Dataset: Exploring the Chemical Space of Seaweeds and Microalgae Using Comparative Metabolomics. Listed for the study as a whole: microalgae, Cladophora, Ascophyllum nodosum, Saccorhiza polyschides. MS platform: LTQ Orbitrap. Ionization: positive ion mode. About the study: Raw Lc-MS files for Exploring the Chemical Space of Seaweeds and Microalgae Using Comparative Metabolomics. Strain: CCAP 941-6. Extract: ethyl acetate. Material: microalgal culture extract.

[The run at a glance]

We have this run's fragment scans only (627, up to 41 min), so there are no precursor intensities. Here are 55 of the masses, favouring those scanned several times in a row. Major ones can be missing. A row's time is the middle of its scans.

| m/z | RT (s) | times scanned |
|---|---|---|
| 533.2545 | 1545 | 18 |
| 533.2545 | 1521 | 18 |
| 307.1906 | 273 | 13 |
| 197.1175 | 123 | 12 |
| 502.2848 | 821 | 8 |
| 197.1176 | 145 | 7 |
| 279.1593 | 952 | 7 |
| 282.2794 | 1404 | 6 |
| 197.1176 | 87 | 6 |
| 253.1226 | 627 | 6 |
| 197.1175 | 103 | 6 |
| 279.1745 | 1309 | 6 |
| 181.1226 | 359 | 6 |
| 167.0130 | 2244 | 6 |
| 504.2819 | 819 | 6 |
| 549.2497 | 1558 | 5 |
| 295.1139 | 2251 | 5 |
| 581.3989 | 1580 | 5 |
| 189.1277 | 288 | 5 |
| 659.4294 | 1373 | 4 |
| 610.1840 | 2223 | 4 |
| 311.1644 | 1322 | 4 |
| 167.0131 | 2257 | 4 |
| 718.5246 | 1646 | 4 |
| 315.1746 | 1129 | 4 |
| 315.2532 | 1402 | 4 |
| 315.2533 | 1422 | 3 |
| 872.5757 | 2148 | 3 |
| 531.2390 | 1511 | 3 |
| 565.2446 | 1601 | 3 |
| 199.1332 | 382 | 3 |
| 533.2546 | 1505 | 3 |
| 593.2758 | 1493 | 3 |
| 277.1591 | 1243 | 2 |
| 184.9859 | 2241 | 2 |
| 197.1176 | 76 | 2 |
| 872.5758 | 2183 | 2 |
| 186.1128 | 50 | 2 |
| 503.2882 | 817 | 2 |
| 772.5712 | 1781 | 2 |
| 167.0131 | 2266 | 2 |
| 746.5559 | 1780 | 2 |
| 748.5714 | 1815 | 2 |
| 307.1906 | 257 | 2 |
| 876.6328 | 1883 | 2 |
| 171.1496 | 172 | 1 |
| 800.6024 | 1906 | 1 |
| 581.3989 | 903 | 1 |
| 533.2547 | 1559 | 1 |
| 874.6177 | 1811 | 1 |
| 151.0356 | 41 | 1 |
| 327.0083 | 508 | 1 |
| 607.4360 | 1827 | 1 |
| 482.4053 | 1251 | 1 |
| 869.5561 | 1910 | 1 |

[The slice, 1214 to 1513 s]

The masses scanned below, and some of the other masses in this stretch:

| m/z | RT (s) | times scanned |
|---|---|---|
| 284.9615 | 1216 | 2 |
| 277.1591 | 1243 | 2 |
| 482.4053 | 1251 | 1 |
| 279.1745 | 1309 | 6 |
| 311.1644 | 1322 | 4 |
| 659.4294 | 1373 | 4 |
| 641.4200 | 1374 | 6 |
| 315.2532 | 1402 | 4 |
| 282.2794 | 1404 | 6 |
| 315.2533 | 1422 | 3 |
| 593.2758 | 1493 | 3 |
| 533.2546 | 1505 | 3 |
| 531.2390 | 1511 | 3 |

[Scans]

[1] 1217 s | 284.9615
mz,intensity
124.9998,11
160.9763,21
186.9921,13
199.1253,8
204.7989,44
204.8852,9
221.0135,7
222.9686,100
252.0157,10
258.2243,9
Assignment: [M+H]+ of C6H12Cl3O4P; best candidate, uncertain: Tris(2-chloroethyl) phosphate, O=P(OCCCl)(OCCCl)OCCCl. Estimated probability 0.66. Likely class: Organic phosphoric acids and derivatives. This scan alone may not settle the call.
Candidates for C6H12Cl3O4P [M+H]+, with the chance of each: Tris(2-chloroethyl) phosphate, O=P(OCCCl)(OCCCl)OCCCl: 0.66; other: 0.34

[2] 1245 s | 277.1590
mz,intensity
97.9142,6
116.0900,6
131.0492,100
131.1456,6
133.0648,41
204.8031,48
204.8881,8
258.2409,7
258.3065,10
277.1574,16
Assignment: Tentative composition C20H21O+. This scan alone may not settle the call. Estimated probability 0.71.
Peaks: 277.1574 = C20H21O+ precursor; 133.0648 = C9H9O+; 131.0492 = C9H7O+

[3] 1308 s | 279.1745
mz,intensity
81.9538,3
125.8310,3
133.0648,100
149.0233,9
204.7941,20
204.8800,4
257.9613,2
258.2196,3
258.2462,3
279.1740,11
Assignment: Ranked ion formulas (unconfirmed): C20H23O+ 0.16. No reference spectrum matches.

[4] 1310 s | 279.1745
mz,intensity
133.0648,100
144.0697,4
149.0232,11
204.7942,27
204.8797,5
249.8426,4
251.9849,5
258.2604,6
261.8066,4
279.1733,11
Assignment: Composition C20H23O+; not identified further. This scan alone may not settle the call. Estimated probability 0.97.
Peaks: 279.1733 = C20H23O+ precursor; 133.0648 = C9H9O+

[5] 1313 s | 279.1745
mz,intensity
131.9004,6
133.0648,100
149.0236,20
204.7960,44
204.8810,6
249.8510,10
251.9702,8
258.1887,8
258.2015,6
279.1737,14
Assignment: Composition C20H23O+; not identified further. This scan alone may not settle the call. Estimated probability 0.97.
Peaks: 279.1737 = C20H23O+ precursor; 133.0648 = C9H9O+

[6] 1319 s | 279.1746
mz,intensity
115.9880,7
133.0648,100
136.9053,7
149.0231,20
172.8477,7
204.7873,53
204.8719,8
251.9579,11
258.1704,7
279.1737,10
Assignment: Composition C20H23O+; not identified further. This scan alone may not settle the call. Estimated probability 0.97.
Peaks: 279.1737 = C20H23O+ precursor; 133.0648 = C9H9O+

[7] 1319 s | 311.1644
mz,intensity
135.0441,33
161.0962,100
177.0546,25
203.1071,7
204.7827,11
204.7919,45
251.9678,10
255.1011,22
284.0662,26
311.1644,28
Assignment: [M+H]+ of C20H22O3; best candidate, uncertain: Avobenzone, COc1ccc(C(=O)CC(=O)c2ccc(C(C)(C)C)cc2)cc1. Estimated probability 0.58. Likely class: Linear 1,3-diarylpropanoids.
Candidates for C20H22O3 [M+H]+, with the chance of each: Avobenzone, COc1ccc(C(=O)CC(=O)c2ccc(C(C)(C)C)cc2)cc1: 0.58; other: 0.42
Peaks: 311.1644 = C20H23O3+ precursor; 255.1011 = C16H15O3+; 203.1071 = C13H15O2+; 177.0546 = C10H9O3+; 161.0962 = C11H13O+; 135.0441 = C8H7O2+

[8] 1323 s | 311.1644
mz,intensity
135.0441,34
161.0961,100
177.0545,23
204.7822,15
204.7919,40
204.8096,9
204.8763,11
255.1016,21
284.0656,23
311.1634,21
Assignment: [M+H]+ of C20H22O3; best candidate, uncertain: Avobenzone, COc1ccc(C(=O)CC(=O)c2ccc(C(C)(C)C)cc2)cc1. Estimated probability 0.58. Likely class: Linear 1,3-diarylpropanoids.
Candidates for C20H22O3 [M+H]+, with the chance of each: Avobenzone, COc1ccc(C(=O)CC(=O)c2ccc(C(C)(C)C)cc2)cc1: 0.58; COc1ccc(C(O)=CC(=O)c2ccc(C(C)(C)C)cc2)cc1: 0.03; other: 0.39
Peaks: 311.1634 = C20H23O3+ precursor; 255.1016 = C16H15O3+; 177.0545 = C10H9O3+; 161.0961 = C11H13O+; 135.0441 = C8H7O2+

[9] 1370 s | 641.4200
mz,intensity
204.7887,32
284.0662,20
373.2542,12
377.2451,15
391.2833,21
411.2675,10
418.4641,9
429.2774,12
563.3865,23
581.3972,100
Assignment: Composition C42H57O5+; not identified further. Estimated probability 0.96. Likely class: Prenol lipids.
Candidates for C42H58O6 [M+H-H2O]+, with the chance of each: Fucoxanthin, CC(=O)OC1CC(C)(C)C(=C=CC(C)=CC=CC(C)=CC=CC=C(C)C=CC=C(C)C(=O)CC23OC2(C)CC(O)CC3(C)C)C(C)(O)C1: 0.29; other: 0.71
Peaks: 581.3972 = C40H53O3+; 411.2675 = C30H35O+; 391.2833 = C24H39O4+

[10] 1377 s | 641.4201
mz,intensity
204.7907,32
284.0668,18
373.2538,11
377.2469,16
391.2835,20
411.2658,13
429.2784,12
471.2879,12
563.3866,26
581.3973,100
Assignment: Composition C42H57O5+; not identified further. Estimated probability 0.96. Likely class: Prenol lipids.
Candidates for C42H58O6 [M+H-H2O]+, with the chance of each: Fucoxanthin, CC(=O)OC1CC(C)(C)C(=C=CC(C)=CC=CC(C)=CC=CC=C(C)C=CC=C(C)C(=O)CC23OC2(C)CC(O)CC3(C)C)C(C)(O)C1: 0.29; other: 0.71
Peaks: 581.3973 = C40H53O3+; 471.2879 = C32H39O3+; 429.2784 = C30H37O2+; 391.2835 = C24H39O4+; 377.2469 = C26H33O2+

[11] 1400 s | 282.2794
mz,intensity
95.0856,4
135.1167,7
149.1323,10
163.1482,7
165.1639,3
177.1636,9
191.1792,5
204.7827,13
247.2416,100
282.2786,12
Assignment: Composition C18H36NO+; not identified further. Estimated probability 1.00.
Peaks: 282.2786 = C18H36NO+ precursor; 247.2416 = C18H31+; 149.1323 = C11H17+; 135.1167 = C10H15+

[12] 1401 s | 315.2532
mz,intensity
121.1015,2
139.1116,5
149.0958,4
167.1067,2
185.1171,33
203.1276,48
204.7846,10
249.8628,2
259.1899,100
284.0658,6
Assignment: C18H34O4, [M+H]+: Dibutyl sebacate or an isomer (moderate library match). CCCCOC(=O)CCCCCCCCC(=O)OCCCC. Class: Fatty Acyls.
Peaks: 259.1899 = C14H27O4+; 203.1276 = C10H19O4+; 185.1171 = C10H17O3+; 167.1067 = C10H15O2+; 149.0958 = C10H13O+; 139.1116 = C9H15O+; 121.1015 = C9H13+

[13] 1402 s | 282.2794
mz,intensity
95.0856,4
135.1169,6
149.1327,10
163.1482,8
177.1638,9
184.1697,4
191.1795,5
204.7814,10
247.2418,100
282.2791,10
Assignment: Composition C18H36NO+; not identified further. Estimated probability 1.00. Likely class: Fatty Acyls.
Peaks: 282.2791 = C18H36NO+ precursor; 247.2418 = C18H31+; 149.1327 = C11H17+; 135.1169 = C10H15+

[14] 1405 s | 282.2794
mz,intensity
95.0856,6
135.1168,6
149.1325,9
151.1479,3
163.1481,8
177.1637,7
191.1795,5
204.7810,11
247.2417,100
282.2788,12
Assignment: Composition C18H36NO+; not identified further. Estimated probability 1.00. Likely class: Fatty Acyls.
Peaks: 282.2788 = C18H36NO+ precursor; 247.2417 = C18H31+; 149.1325 = C11H17+; 135.1168 = C10H15+; 95.0856 = C7H11+

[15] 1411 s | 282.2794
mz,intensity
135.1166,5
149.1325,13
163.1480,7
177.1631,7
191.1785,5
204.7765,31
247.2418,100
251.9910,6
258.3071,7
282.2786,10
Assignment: Composition C18H36NO+; not identified further. Estimated probability 0.96.
Peaks: 282.2786 = C18H36NO+ precursor; 247.2418 = C18H31+; 149.1325 = C11H17+; 135.1166 = C10H15+

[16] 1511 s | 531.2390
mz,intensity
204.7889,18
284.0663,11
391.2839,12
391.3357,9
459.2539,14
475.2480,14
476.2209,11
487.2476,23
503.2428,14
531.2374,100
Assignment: Losses from the precursor: CO to 503.2428. Formula: undetermined. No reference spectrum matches.

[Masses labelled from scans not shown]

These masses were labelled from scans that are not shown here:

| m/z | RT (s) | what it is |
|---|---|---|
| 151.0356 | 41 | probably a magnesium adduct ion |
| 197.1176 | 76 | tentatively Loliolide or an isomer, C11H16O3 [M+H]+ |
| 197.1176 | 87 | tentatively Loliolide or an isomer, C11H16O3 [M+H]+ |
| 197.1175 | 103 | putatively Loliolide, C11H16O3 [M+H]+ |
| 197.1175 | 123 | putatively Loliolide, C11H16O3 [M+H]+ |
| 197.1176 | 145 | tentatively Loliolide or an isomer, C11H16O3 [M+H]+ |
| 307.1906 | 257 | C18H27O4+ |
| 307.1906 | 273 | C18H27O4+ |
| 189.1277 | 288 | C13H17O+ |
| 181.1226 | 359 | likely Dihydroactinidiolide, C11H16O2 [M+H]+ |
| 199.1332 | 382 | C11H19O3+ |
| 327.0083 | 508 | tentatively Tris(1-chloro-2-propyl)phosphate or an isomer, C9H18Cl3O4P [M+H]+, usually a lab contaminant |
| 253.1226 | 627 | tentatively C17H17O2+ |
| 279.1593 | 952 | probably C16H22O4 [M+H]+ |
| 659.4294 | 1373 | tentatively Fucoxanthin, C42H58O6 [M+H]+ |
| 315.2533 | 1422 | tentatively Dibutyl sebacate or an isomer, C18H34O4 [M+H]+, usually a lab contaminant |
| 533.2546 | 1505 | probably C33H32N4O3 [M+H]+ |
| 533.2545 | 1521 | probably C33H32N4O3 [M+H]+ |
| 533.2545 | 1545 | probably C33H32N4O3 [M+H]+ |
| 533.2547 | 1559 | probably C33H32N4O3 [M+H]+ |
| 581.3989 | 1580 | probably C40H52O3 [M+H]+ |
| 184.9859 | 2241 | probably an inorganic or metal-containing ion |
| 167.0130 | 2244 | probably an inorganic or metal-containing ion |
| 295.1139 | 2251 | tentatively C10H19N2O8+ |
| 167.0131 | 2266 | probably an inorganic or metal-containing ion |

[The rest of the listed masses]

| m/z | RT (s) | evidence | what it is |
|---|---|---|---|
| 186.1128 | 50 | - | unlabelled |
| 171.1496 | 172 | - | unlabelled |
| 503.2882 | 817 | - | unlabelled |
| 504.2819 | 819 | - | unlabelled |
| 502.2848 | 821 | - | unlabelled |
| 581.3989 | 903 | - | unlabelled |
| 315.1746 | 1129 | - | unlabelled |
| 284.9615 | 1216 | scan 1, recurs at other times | tentatively Tris(2-chloroethyl) phosphate, C6H12Cl3O4P [M+H]+, usually a lab contaminant (perhaps background, or a peak's tail) |
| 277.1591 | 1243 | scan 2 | tentatively C20H21O+ |
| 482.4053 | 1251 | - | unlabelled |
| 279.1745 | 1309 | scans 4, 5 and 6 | probably C20H23O+ |
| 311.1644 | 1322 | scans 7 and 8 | tentatively Avobenzone, C20H22O3 [M+H]+ |
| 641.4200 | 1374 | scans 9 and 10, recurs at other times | C42H57O5+ (perhaps background, or a peak's tail) |
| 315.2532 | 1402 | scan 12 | tentatively Dibutyl sebacate or an isomer, C18H34O4 [M+H]+, usually a lab contaminant |
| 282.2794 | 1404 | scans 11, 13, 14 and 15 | C18H36NO+ |
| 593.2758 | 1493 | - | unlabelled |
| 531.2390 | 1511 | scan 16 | unlabelled |
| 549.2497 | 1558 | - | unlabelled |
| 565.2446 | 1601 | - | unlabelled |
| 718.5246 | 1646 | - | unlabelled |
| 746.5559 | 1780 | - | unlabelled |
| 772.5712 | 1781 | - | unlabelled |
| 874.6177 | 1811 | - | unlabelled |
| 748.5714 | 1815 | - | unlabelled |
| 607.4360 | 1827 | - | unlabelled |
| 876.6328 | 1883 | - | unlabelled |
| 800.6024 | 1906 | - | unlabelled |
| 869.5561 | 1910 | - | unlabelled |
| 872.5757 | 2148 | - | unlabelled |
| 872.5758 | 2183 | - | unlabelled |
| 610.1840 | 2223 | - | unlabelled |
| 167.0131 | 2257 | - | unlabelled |